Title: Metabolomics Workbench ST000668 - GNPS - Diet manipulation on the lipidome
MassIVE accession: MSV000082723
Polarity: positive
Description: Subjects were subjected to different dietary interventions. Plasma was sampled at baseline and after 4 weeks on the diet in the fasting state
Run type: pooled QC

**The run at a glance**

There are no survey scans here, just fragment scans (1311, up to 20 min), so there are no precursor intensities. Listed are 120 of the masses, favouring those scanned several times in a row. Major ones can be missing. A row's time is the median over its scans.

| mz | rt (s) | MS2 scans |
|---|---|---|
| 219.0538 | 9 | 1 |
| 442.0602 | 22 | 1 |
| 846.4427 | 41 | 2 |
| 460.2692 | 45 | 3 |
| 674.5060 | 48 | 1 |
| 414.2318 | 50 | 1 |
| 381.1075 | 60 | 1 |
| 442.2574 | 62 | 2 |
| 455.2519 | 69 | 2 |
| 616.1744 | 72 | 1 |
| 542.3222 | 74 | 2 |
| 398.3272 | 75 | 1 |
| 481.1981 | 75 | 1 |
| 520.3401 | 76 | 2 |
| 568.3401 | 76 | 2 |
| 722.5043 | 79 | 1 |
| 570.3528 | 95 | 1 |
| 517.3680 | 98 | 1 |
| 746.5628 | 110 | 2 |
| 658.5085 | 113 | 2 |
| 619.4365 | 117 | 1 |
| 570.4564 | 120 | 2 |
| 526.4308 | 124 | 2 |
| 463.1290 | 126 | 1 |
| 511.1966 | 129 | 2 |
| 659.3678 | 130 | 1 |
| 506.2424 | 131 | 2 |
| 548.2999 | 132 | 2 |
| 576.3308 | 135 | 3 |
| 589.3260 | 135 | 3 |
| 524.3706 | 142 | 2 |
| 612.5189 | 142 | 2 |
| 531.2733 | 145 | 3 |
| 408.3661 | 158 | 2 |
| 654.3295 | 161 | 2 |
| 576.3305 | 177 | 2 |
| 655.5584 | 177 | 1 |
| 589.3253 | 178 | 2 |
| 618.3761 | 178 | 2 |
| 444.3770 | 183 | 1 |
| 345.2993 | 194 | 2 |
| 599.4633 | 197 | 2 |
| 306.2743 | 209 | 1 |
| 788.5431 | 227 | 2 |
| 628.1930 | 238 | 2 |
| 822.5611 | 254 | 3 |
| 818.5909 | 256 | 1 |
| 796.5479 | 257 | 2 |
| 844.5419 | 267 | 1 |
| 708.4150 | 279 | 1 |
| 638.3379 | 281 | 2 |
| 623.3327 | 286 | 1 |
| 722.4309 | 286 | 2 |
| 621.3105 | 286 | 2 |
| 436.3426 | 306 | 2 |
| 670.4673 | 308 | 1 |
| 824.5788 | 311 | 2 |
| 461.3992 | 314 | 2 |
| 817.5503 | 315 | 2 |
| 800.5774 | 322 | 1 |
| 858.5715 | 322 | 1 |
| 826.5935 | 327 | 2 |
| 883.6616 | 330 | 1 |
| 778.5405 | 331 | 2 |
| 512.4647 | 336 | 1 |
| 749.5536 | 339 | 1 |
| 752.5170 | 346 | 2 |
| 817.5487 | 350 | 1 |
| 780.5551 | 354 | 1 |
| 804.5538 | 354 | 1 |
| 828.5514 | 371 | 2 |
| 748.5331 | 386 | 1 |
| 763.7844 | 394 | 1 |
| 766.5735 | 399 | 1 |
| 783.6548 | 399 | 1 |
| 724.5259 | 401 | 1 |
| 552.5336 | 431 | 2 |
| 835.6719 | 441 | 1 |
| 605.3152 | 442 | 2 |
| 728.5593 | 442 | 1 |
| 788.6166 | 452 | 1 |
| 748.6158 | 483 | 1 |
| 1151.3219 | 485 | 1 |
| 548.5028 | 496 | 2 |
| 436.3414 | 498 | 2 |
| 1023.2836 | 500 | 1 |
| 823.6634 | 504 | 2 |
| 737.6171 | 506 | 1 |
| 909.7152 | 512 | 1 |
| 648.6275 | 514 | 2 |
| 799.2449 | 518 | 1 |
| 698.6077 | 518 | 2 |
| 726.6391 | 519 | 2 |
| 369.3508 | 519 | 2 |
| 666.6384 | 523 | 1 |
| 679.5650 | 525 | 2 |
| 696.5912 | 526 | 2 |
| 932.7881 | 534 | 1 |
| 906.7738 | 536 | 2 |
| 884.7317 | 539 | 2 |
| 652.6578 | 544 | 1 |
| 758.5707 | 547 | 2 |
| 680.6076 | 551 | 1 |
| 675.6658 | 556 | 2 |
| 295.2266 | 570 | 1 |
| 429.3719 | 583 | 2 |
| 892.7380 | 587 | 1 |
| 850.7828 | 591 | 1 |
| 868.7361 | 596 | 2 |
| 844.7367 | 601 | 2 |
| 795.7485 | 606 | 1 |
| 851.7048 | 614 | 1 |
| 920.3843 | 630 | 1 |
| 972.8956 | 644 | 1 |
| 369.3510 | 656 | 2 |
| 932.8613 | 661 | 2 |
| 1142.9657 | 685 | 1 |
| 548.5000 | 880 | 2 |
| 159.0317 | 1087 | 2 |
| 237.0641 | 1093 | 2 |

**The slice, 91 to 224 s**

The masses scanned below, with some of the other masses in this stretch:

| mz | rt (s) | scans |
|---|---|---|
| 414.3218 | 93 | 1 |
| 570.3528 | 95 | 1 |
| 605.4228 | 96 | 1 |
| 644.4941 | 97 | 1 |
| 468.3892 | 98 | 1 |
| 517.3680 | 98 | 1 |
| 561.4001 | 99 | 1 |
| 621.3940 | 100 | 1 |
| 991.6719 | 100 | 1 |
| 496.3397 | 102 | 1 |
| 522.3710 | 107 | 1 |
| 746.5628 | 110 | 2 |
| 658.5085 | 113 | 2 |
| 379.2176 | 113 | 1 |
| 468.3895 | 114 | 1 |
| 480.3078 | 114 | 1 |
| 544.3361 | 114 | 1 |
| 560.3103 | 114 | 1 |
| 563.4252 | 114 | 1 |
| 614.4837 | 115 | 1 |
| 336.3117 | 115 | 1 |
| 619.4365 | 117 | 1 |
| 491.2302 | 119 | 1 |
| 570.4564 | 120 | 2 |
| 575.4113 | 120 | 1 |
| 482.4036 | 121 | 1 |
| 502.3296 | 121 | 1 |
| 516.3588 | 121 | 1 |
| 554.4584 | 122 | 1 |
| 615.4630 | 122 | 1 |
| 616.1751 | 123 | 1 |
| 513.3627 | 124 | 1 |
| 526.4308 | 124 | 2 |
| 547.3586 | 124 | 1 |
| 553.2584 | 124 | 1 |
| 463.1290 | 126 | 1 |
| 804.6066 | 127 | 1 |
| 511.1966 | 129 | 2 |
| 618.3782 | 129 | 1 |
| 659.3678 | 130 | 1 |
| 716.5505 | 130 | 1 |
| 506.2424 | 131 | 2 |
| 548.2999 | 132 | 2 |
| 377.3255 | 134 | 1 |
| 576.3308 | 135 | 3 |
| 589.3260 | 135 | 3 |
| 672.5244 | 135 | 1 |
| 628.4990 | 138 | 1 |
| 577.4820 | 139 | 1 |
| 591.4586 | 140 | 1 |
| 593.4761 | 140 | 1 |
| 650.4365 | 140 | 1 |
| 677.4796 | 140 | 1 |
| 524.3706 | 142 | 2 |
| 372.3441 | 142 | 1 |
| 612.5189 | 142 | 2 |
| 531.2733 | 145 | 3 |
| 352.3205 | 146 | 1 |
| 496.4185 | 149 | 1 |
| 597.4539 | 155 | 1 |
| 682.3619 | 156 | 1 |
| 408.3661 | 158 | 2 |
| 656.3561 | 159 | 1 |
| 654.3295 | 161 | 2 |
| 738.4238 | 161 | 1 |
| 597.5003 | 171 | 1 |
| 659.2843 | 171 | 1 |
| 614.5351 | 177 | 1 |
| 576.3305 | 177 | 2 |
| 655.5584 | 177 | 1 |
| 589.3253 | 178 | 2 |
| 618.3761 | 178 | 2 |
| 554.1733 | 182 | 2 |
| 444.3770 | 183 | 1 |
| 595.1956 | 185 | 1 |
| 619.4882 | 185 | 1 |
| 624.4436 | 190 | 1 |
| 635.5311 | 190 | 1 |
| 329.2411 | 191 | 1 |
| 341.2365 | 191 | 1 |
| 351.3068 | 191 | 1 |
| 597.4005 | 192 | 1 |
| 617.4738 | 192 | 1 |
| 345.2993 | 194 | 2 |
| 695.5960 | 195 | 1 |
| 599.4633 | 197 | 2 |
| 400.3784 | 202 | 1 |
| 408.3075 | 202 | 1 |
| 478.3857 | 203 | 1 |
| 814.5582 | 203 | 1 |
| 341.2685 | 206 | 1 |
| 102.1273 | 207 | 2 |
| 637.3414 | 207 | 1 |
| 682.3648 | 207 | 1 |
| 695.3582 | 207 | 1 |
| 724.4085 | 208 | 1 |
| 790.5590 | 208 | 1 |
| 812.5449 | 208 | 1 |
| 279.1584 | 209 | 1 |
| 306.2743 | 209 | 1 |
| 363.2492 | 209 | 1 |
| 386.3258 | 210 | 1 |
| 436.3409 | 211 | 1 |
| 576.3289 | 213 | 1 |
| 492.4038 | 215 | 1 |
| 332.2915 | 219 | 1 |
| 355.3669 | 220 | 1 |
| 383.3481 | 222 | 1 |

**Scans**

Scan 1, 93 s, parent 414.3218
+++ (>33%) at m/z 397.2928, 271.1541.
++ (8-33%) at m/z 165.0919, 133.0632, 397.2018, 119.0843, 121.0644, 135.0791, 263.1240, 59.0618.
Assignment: Tentatively CCCCCCC(C)(C)c1ccc(OCCOCCOCCOCCO)cc1 or a related isomer (C23H40O5, [M+NH4]+). Estimated probability 0.51.
Structure candidates for C23H40O5 [M+NH4]+, most likely first: CCCCCCC(C)(C)c1ccc(OCCOCCOCCOCCO)cc1 43% | nonoxynol 4, CCCCCCCCCc1ccc(OCCOCCOCCOCCO)cc1 14% | CCCCCC(C)(CC)c1ccc(OCCOCCOCCOCCO)cc1 3% | other 40%
Peak formulas, by exact mass: 119.0843: C9H11+ | 121.0644: C8H9O+ | 135.0791: C9H11O+ | 271.1541: C14H23O5+ | 397.2928: C23H41O5+

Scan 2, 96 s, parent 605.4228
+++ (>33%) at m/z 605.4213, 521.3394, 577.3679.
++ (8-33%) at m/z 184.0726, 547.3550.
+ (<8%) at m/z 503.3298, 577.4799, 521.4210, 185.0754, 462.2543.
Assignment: Best ion formula, uncertain: C30H62NaO10+. Another ion of the same compound would help confirm this. Some main peaks are unassigned, so the spectrum may be mixed.

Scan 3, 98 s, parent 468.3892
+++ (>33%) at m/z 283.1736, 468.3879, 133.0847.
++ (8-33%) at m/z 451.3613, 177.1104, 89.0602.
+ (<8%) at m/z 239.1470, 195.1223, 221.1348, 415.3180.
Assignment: C24H54NO7+; most likely C24H50O7 as [M+NH4]+. No structure assigned. Estimated probability 0.98. Class: Organooxygen compounds.
Structure candidates for C24H50O7 [M+NH4]+, most likely first: Hexaethylene glycol monododecyl ether, CCCCCCCCCCCCOCCOCCOCCOCCOCCOCCO 45% | CCCCCCCCCCC(C)OCCOCCOCCOCCOCCOCCO (in silico) 4% | CCCCCCCC(CCCC)OCCOCCOCCOCCOCCOCCO 3% | other 48%
Peak formulas, by exact mass: 283.1736: C12H27O7+ | 451.3613: C24H51O7+ | 468.3879: C24H54NO7+ precursor

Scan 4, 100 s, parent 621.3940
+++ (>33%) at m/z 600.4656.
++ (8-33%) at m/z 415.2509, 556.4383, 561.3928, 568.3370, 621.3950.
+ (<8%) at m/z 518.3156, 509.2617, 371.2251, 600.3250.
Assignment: Ion formula C30H62KO10+; adduct and structure open. Another ion of the same compound would help confirm this. Some main peaks are unassigned, so the spectrum may be mixed.

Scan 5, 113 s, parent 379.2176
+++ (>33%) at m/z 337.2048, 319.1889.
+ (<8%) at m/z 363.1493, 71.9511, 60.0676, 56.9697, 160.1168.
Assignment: C24H28FN2O+; most likely C24H27FN2O as [M+H]+. No structure assigned. Estimated probability 0.70.
Peak formulas, by exact mass: 337.2048: C22H26FN2+

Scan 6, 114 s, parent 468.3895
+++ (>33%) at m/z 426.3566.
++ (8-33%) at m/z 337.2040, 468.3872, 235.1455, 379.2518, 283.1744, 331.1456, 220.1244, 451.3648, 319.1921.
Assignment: Best ion formula, uncertain: C24H54NO7+. A better scan would help confirm this.

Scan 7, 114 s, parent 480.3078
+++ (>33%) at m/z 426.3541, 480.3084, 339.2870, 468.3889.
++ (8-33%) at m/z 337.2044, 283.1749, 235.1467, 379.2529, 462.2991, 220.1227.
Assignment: Best ion formula, uncertain: C23H47NO7P+.

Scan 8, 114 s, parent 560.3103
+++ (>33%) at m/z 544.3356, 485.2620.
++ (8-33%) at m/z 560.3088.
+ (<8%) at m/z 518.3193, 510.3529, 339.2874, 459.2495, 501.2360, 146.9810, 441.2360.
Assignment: Best ion formula, uncertain: C26H52KNO7P+. Another ion of the same compound would help confirm this. Some main peaks are unassigned, so the spectrum may be mixed.

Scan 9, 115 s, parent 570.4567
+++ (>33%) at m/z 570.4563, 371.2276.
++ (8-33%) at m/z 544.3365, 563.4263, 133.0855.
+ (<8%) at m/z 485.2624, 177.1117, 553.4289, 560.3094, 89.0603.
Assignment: C29H64NO9+; most likely C29H60O9 as [M+NH4]+. No structure assigned. Estimated probability 0.90.
Structure candidates for C29H60O9 [M+NH4]+, most likely first: CCCCCCCCCCCC(C)OCCOCCOCCOCCOCCOCCOCCOCCO 23% | CCCCCCCCCCCCCOCCOCCOCCOCCOCCOCCOCCOCCO 6% | CCCCCCC(CCCCCC)OCCOCCOCCOCCOCCOCCOCCOCCO (in silico) 3% | other 68%
Peak formulas, by exact mass: 89.0603: C4H9O2+ | 133.0855: C6H13O3+ | 177.1117: C8H17O4+ | 371.2276: C16H35O9+ | 553.4289: C29H61O9+ | 570.4563: C29H64NO9+ precursor

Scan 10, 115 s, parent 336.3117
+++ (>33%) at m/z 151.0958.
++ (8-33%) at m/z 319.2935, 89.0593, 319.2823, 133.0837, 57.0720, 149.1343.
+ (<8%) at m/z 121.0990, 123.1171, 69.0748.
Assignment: Likely Triethylene Glycol Monododecyl Ether, CCCCCCCCCCCCOCCOCCOCCO or a close isomer (C18H38O4, [M+NH4]+). A better scan would help confirm this. Estimated probability 0.73.
Peak formulas, by exact mass: 123.1171: C9H15+ | 151.0958: C6H15O4+ | 319.2823: C18H39O4+

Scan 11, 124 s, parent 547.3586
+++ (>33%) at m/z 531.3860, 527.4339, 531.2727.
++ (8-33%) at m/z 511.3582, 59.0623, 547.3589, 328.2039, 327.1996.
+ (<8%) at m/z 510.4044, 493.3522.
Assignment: Best ion formula, uncertain: C27H56KO8+. Another ion of the same compound would help confirm this. Some main peaks are unassigned, so the spectrum may be mixed.

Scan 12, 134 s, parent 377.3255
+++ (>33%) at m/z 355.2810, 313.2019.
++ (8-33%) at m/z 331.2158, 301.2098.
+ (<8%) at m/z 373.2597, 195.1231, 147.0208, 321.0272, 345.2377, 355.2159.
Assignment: Best ion formula, uncertain: C21H45O5+. A better scan would help confirm this. Some main peaks are unassigned, so the spectrum may be mixed.

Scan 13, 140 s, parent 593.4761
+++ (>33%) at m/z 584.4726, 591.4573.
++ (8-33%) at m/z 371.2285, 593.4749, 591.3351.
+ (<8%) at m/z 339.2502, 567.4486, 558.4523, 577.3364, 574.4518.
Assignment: Best ion formula, uncertain: C36H65O6+. Another ion of the same compound would help confirm this. Some main peaks are unassigned, so the spectrum may be mixed.

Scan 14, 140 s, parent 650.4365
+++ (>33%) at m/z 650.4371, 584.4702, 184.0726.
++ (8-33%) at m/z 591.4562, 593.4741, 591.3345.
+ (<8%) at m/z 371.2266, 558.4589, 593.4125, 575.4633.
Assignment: Best ion formula, uncertain: C33H65NO9P+.

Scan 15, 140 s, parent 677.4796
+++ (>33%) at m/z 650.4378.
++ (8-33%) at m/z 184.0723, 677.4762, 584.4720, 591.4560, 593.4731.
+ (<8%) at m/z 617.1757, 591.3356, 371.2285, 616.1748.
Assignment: Best ion formula, uncertain: C34H70NaO11+. Another ion of the same compound would help confirm this. Some main peaks are unassigned, so the spectrum may be mixed.

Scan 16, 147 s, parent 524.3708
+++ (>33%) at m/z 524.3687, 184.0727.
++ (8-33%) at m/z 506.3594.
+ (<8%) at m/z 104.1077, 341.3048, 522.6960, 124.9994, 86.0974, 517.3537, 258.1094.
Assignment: Fragments are those of a lysophosphatidylcholine. Mass fits LPC 18:0, C26H54NO7P, as [M+H]+.
Peak formulas, by exact mass: 104.1077: C5H14NO+ | 124.9994: C2H6O4P+ | 184.0727: C5H15NO4P+ | 341.3048: C21H41O3+ | 506.3594: C26H53NO6P+ | 524.3687: C26H55NO7P+ precursor

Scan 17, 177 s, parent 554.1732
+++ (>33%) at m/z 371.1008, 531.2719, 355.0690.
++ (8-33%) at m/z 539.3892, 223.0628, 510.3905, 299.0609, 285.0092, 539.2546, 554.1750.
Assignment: Reads as siloxane background ion. Estimated probability 0.68.

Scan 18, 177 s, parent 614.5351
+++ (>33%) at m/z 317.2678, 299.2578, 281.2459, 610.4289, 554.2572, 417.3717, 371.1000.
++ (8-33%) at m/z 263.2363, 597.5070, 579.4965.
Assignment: Best ion formula, uncertain: C36H72NO6+. A better scan would help confirm this. Estimated probability 0.69.
Peak formulas, by exact mass: 263.2363: C18H31O+ | 281.2459: C18H33O2+ | 299.2578: C18H35O3+ | 317.2678: C18H37O4+ | 579.4965: C36H67O5+ | 597.5070: C36H69O6+

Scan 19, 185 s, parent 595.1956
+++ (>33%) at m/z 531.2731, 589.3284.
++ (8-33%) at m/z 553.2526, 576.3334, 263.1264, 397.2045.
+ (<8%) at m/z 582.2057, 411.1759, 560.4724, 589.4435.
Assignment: Best ion formula, uncertain: C28H33FN4NaO6S+. Another ion of the same compound would help confirm this. Some main peaks are unassigned, so the spectrum may be mixed.

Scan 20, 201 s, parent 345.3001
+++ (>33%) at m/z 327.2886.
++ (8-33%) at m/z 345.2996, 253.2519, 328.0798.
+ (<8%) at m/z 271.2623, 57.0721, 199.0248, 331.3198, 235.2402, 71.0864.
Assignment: Tentatively the lipid MG 17:0 (C20H40O4, [M+H]+). Estimated probability 0.62.
Peak formulas, by exact mass: 253.2519: C17H33O+ | 271.2623: C17H35O2+ | 327.2886: C20H39O3+ | 345.2996: C20H41O4+ precursor

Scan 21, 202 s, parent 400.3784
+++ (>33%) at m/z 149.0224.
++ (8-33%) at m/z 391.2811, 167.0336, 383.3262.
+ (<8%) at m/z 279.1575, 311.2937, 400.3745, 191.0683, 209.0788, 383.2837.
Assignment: Best ion formula, uncertain: C24H50NO3+.

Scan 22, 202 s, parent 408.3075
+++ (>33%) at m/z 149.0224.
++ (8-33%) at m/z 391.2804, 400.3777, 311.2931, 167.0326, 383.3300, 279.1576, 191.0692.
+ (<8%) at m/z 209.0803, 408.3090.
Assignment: C24H42NO4+; most likely C24H38O4 as [M+NH4]+. No structure assigned. Estimated probability 0.84. Class: Benzene and substituted derivatives.
Peak formulas, by exact mass: 149.0224: C8H5O3+ | 167.0326: C8H7O4+ | 191.0692: C11H11O3+ | 209.0803: C11H13O4+ | 279.1576: C16H23O4+ | 311.2931: C20H39O2+ | 408.3090: C24H42NO4+ precursor

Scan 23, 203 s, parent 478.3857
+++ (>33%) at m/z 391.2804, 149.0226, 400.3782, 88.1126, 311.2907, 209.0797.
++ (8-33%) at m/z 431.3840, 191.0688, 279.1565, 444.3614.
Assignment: Best ion formula, uncertain: C29H52NO4+. A better scan would help confirm this.

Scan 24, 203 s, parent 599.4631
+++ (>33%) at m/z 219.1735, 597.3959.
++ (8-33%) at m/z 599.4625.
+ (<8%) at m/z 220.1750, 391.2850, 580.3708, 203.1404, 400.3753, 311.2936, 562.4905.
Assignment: Best ion formula, uncertain: C36H64NaO5+. Another ion of the same compound would help confirm this. Estimated probability 0.76.
Peak formulas, by exact mass: 219.1735: C15H23O+ | 599.4625: C36H64NaO5+ precursor

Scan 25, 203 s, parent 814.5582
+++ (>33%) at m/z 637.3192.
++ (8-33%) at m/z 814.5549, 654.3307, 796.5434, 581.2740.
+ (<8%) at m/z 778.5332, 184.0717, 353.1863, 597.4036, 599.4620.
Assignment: Best ion formula, uncertain: C44H81NO10P+. A better scan would help confirm this. Some main peaks are unassigned, so the spectrum may be mixed.

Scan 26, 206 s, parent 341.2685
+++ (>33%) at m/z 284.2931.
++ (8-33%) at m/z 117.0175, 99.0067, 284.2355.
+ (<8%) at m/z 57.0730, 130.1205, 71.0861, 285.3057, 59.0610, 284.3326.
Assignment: C20H37O4+; most likely C20H36O4 as [M+H]+. No structure assigned. Some main peaks are unassigned, so the spectrum may be mixed.

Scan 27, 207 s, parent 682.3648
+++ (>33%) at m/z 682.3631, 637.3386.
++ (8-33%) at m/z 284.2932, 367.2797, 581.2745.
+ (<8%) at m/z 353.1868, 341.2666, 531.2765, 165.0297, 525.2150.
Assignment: Unassigned.

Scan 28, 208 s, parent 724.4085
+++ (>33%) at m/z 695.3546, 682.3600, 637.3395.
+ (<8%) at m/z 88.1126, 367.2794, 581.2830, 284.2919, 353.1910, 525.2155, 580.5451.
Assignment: Precursor loses C3H6 to 682.3600. Small ions: 88.1126 C5H14N+.

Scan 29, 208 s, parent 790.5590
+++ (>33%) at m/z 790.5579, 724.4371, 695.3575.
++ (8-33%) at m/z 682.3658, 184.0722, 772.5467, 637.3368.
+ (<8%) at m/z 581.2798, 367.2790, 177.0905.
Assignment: Best ion formula, uncertain: C42H81NO10P+. A better scan would help confirm this.

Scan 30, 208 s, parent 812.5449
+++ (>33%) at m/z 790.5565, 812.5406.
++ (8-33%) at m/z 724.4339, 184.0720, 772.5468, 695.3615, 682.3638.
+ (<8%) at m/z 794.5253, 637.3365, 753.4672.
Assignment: Best ion formula, uncertain: C42H80NNaO10P+. Another ion of the same compound would help confirm this.

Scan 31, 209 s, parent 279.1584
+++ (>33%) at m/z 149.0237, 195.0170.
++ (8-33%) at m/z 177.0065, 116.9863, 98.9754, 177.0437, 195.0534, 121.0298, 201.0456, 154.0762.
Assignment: C16H23O4+; most likely C16H22O4 as [M+H]+. No structure assigned. Some main peaks are unassigned, so the spectrum may be mixed.

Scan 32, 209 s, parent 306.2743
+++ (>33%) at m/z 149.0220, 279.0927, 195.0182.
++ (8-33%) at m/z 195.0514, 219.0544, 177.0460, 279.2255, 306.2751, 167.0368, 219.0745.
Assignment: Best ion formula, uncertain: C18H37NNaO+. Another ion of the same compound would help confirm this. Some main peaks are unassigned, so the spectrum may be mixed.

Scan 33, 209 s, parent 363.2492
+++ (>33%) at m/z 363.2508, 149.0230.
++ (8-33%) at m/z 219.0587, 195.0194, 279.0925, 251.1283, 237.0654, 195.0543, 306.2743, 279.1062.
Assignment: Comes out with scan 26, and the two masses fit one molecule, C20H36O4, as [M+H]+ there and [M+Na]+ here. So this ion is probably C20H36NaO4+.

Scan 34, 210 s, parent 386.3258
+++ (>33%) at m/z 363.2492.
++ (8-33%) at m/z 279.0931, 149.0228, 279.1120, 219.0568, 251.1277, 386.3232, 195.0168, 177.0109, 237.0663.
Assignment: Best ion formula, uncertain: C22H44NO4+. Some main peaks are unassigned, so the spectrum may be mixed.

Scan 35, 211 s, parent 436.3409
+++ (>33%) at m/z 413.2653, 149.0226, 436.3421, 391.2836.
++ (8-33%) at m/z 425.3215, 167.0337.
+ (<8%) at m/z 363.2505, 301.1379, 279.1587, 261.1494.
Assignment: Ion formula C26H46NO4+; adduct and structure open. A better scan would help confirm this.

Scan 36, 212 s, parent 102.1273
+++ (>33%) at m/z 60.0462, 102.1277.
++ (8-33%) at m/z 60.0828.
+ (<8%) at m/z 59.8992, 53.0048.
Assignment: Best ion formula, uncertain: C6H16N+. Some main peaks are unassigned, so the spectrum may be mixed.

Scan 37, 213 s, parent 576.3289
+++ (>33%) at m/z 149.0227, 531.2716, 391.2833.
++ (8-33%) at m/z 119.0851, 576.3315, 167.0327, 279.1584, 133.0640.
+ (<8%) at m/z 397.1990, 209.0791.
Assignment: Precursor loses C2H7N to 531.2716. Small ions: 119.0851 C9H11+. Candidate ion formulas, none certain: C28H51NO9P+ 0.29.

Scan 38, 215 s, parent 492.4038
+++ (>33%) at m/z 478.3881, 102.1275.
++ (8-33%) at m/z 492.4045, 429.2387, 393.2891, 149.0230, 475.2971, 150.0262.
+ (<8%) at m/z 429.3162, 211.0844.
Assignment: Best ion formula, uncertain: C30H54NO4+. Estimated probability 0.72.
Peak formulas, by exact mass: 102.1275: C6H16N+ | 149.0230: C8H5O3+ | 393.2891: C23H39NO4+• | 478.3881: C29H52NO4+ | 492.4045: C30H54NO4+ precursor

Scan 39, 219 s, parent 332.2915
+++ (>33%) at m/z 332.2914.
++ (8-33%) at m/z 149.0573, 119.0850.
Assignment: Best ion formula, uncertain: C20H39NNaO+. A better scan would help confirm this.

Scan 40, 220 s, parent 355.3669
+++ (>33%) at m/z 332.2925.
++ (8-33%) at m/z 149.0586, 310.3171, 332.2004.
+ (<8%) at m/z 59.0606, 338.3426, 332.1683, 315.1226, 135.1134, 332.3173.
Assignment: Best ion formula, uncertain: C22H47N2O+. A better scan would help confirm this. Some main peaks are unassigned, so the spectrum may be mixed.

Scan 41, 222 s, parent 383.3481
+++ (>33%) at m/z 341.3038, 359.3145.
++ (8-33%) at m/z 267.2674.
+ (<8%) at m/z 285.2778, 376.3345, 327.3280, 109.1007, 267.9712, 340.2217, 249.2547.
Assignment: Best ion formula, uncertain: C24H47O3+. Estimated probability 0.73.
Peak formulas, by exact mass: 267.2674: C18H35O+ | 285.2778: C18H37O2+ | 341.3038: C21H41O3+

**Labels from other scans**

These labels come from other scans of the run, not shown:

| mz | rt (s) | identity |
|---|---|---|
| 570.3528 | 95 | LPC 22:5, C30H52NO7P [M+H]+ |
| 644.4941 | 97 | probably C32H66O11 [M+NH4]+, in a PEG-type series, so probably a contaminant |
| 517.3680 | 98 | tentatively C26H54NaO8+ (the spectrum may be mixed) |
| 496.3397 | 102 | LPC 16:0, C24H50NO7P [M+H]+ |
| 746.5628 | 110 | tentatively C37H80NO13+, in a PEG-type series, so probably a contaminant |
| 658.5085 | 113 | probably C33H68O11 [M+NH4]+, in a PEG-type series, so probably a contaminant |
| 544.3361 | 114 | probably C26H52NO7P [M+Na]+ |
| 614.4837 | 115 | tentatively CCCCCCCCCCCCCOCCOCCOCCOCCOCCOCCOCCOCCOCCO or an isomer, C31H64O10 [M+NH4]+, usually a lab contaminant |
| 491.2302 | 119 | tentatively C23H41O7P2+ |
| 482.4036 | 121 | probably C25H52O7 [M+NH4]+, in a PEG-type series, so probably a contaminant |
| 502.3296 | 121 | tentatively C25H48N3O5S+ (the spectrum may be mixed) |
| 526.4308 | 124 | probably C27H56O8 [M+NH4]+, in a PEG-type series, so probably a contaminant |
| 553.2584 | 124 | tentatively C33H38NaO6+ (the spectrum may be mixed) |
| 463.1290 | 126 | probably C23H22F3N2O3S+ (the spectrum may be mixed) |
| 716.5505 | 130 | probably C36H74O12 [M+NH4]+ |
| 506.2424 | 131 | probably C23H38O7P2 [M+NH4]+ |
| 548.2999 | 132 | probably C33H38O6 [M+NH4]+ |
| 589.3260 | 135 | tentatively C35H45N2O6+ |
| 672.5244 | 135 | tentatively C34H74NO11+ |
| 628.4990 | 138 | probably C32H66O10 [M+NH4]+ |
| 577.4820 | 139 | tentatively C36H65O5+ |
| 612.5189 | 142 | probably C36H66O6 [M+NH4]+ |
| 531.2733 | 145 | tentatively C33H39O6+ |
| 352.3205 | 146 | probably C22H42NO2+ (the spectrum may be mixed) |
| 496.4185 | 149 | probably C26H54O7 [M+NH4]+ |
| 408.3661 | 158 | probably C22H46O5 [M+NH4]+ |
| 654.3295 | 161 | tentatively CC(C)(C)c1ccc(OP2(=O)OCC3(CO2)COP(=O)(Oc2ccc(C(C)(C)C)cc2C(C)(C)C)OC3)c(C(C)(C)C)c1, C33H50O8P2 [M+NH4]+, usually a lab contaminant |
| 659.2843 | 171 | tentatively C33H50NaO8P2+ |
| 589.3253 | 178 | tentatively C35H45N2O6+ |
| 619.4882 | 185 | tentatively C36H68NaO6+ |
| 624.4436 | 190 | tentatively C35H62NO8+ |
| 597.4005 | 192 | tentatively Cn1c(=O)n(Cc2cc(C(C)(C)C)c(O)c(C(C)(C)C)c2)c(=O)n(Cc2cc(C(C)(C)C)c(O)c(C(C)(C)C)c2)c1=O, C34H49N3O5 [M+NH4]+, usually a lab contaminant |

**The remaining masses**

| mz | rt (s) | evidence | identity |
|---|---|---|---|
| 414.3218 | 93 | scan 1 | tentatively CCCCCCC(C)(C)c1ccc(OCCOCCOCCOCCO)cc1 or an isomer, C23H40O5 [M+NH4]+, usually a lab contaminant |
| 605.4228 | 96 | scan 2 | tentatively C30H62NaO10+ (the spectrum may be mixed) |
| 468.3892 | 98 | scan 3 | probably C24H50O7 [M+NH4]+, in a PEG-type series, so probably a contaminant |
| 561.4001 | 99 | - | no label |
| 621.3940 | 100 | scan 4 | probably C30H62KO10+ (the spectrum may be mixed) |
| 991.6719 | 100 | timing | probably [2M+H]+ of the molecule that gives 496.3397 (LPC 16:0) |
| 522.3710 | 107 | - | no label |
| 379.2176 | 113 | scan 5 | probably C24H27FN2O [M+H]+ |
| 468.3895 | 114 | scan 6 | tentatively C24H54NO7+, in a PEG-type series, so probably a contaminant |
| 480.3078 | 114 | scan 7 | tentatively C23H47NO7P+ |
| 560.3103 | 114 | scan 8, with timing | probably [M+K]+ of the molecule that gives 544.3361 (C26H52NO7P) |
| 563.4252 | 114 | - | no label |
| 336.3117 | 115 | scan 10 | likely Triethylene Glycol Monododecyl Ether or an isomer, C18H38O4 [M+NH4]+, usually a lab contaminant |
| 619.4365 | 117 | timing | probably [M+Na]+ of the molecule that gives 614.4837 (tentatively CCCCCCCCCCCCCOCCOCCOCCOCCOCCOCCOCCOCCOCCO or an isomer), usually a lab contaminant |
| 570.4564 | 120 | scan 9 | probably C29H60O9 [M+NH4]+, in a PEG-type series, so probably a contaminant |
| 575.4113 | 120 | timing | probably [M+Na]+ of the molecule that gives 570.4564 (C29H60O9), in a PEG-type series, so probably a contaminant |
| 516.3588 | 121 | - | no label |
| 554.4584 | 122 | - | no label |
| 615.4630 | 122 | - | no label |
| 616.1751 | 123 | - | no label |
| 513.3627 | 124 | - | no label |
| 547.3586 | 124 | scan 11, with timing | probably [M+K]+ of the molecule that gives 526.4308 (C27H56O8), in a PEG-type series, so probably a contaminant |
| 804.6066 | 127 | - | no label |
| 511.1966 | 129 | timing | probably [M+Na]+ of the molecule that gives 506.2424 (C23H38O7P2) |
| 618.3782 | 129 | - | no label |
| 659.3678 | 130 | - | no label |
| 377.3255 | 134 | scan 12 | tentatively C21H45O5+ (the spectrum may be mixed) |
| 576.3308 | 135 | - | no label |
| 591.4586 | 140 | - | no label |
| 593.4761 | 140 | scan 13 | tentatively C36H65O6+ (the spectrum may be mixed) |
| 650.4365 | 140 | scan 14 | tentatively C33H65NO9P+ |
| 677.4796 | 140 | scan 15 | tentatively C34H70NaO11+ (the spectrum may be mixed) |
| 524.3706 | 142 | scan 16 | LPC 18:0, C26H54NO7P [M+H]+ |
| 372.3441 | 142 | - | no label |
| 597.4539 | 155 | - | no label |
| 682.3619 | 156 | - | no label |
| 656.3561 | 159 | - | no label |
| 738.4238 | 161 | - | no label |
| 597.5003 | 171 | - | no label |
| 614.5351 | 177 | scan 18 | tentatively C36H72NO6+ |
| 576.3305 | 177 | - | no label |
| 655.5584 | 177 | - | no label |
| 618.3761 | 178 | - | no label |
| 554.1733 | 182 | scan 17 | probably a siloxane background ion |
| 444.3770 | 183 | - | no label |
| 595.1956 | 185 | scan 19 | tentatively C28H33FN4NaO6S+ (the spectrum may be mixed) |
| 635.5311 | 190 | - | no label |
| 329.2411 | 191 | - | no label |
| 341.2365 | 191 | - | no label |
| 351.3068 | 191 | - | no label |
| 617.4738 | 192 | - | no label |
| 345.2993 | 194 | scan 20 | tentatively MG 17:0, C20H40O4 [M+H]+ |
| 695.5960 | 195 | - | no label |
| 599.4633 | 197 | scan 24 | tentatively C36H64NaO5+ |
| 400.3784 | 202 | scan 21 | tentatively C24H50NO3+ |
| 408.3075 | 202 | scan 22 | probably C24H38O4 [M+NH4]+ |
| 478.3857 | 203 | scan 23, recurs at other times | tentatively C29H52NO4+ (perhaps background, or a peak's tail) |
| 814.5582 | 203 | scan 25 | tentatively C44H81NO10P+ (the spectrum may be mixed) |
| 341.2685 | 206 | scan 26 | probably C20H36O4 [M+H]+ (the spectrum may be mixed) |
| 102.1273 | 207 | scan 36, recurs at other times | tentatively C6H16N+ (the spectrum may be mixed) (perhaps background, or a peak's tail) |
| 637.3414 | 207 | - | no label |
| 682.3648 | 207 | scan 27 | no label |
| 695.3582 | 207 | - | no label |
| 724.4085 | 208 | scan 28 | no label |
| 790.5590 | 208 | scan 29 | tentatively C42H81NO10P+ |
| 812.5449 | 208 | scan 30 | tentatively C42H80NNaO10P+ |
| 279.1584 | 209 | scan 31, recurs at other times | probably C16H22O4 [M+H]+ (the spectrum may be mixed) (perhaps background, or a peak's tail) |
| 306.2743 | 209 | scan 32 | tentatively C18H37NNaO+ (the spectrum may be mixed) |
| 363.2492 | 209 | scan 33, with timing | probably [M+Na]+ of the molecule that gives 341.2685 (C20H36O4) |
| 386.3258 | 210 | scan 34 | tentatively C22H44NO4+ (the spectrum may be mixed) |
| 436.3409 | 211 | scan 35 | probably C26H46NO4+ |
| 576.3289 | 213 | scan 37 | no label |
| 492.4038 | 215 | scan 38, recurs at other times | tentatively C30H54NO4+ (perhaps background, or a peak's tail) |
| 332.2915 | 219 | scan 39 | tentatively C20H39NNaO+ |
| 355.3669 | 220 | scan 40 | tentatively C22H47N2O+ (the spectrum may be mixed) |
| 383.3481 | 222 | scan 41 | tentatively C24H47O3+ |

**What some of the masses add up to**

- At 102 s, 2 masses probably come from one molecule, LPC 16:0 (C24H50NO7P): 496.3397 [M+H]+ and 991.6719 [2M+H]+.
- At 114 s, 2 masses probably come from one molecule, C26H52NO7P: 544.3361 [M+Na]+ and 560.3103 [M+K]+.
- At 115 s, 2 masses probably come from one molecule, tentatively CCCCCCCCCCCCCOCCOCCOCCOCCOCCOCCOCCOCCOCCO or an isomer (C31H64O10), usually a lab contaminant: 614.4837 [M+NH4]+ and 619.4365 [M+Na]+.
- At 120 s, 2 masses probably come from one molecule, C29H60O9, in a PEG-type series, so probably a contaminant: 570.4564 [M+NH4]+ and 575.4113 [M+Na]+.
- At 124 s, 2 masses probably come from one molecule, C27H56O8, in a PEG-type series, so probably a contaminant: 526.4308 [M+NH4]+ and 547.3586 [M+K]+.
- At 131 s, 2 masses probably come from one molecule, C23H38O7P2: 506.2424 [M+NH4]+ and 511.1966 [M+Na]+.
- At 206 s, 2 masses probably come from one molecule, C20H36O4: 341.2685 [M+H]+ and 363.2492 [M+Na]+.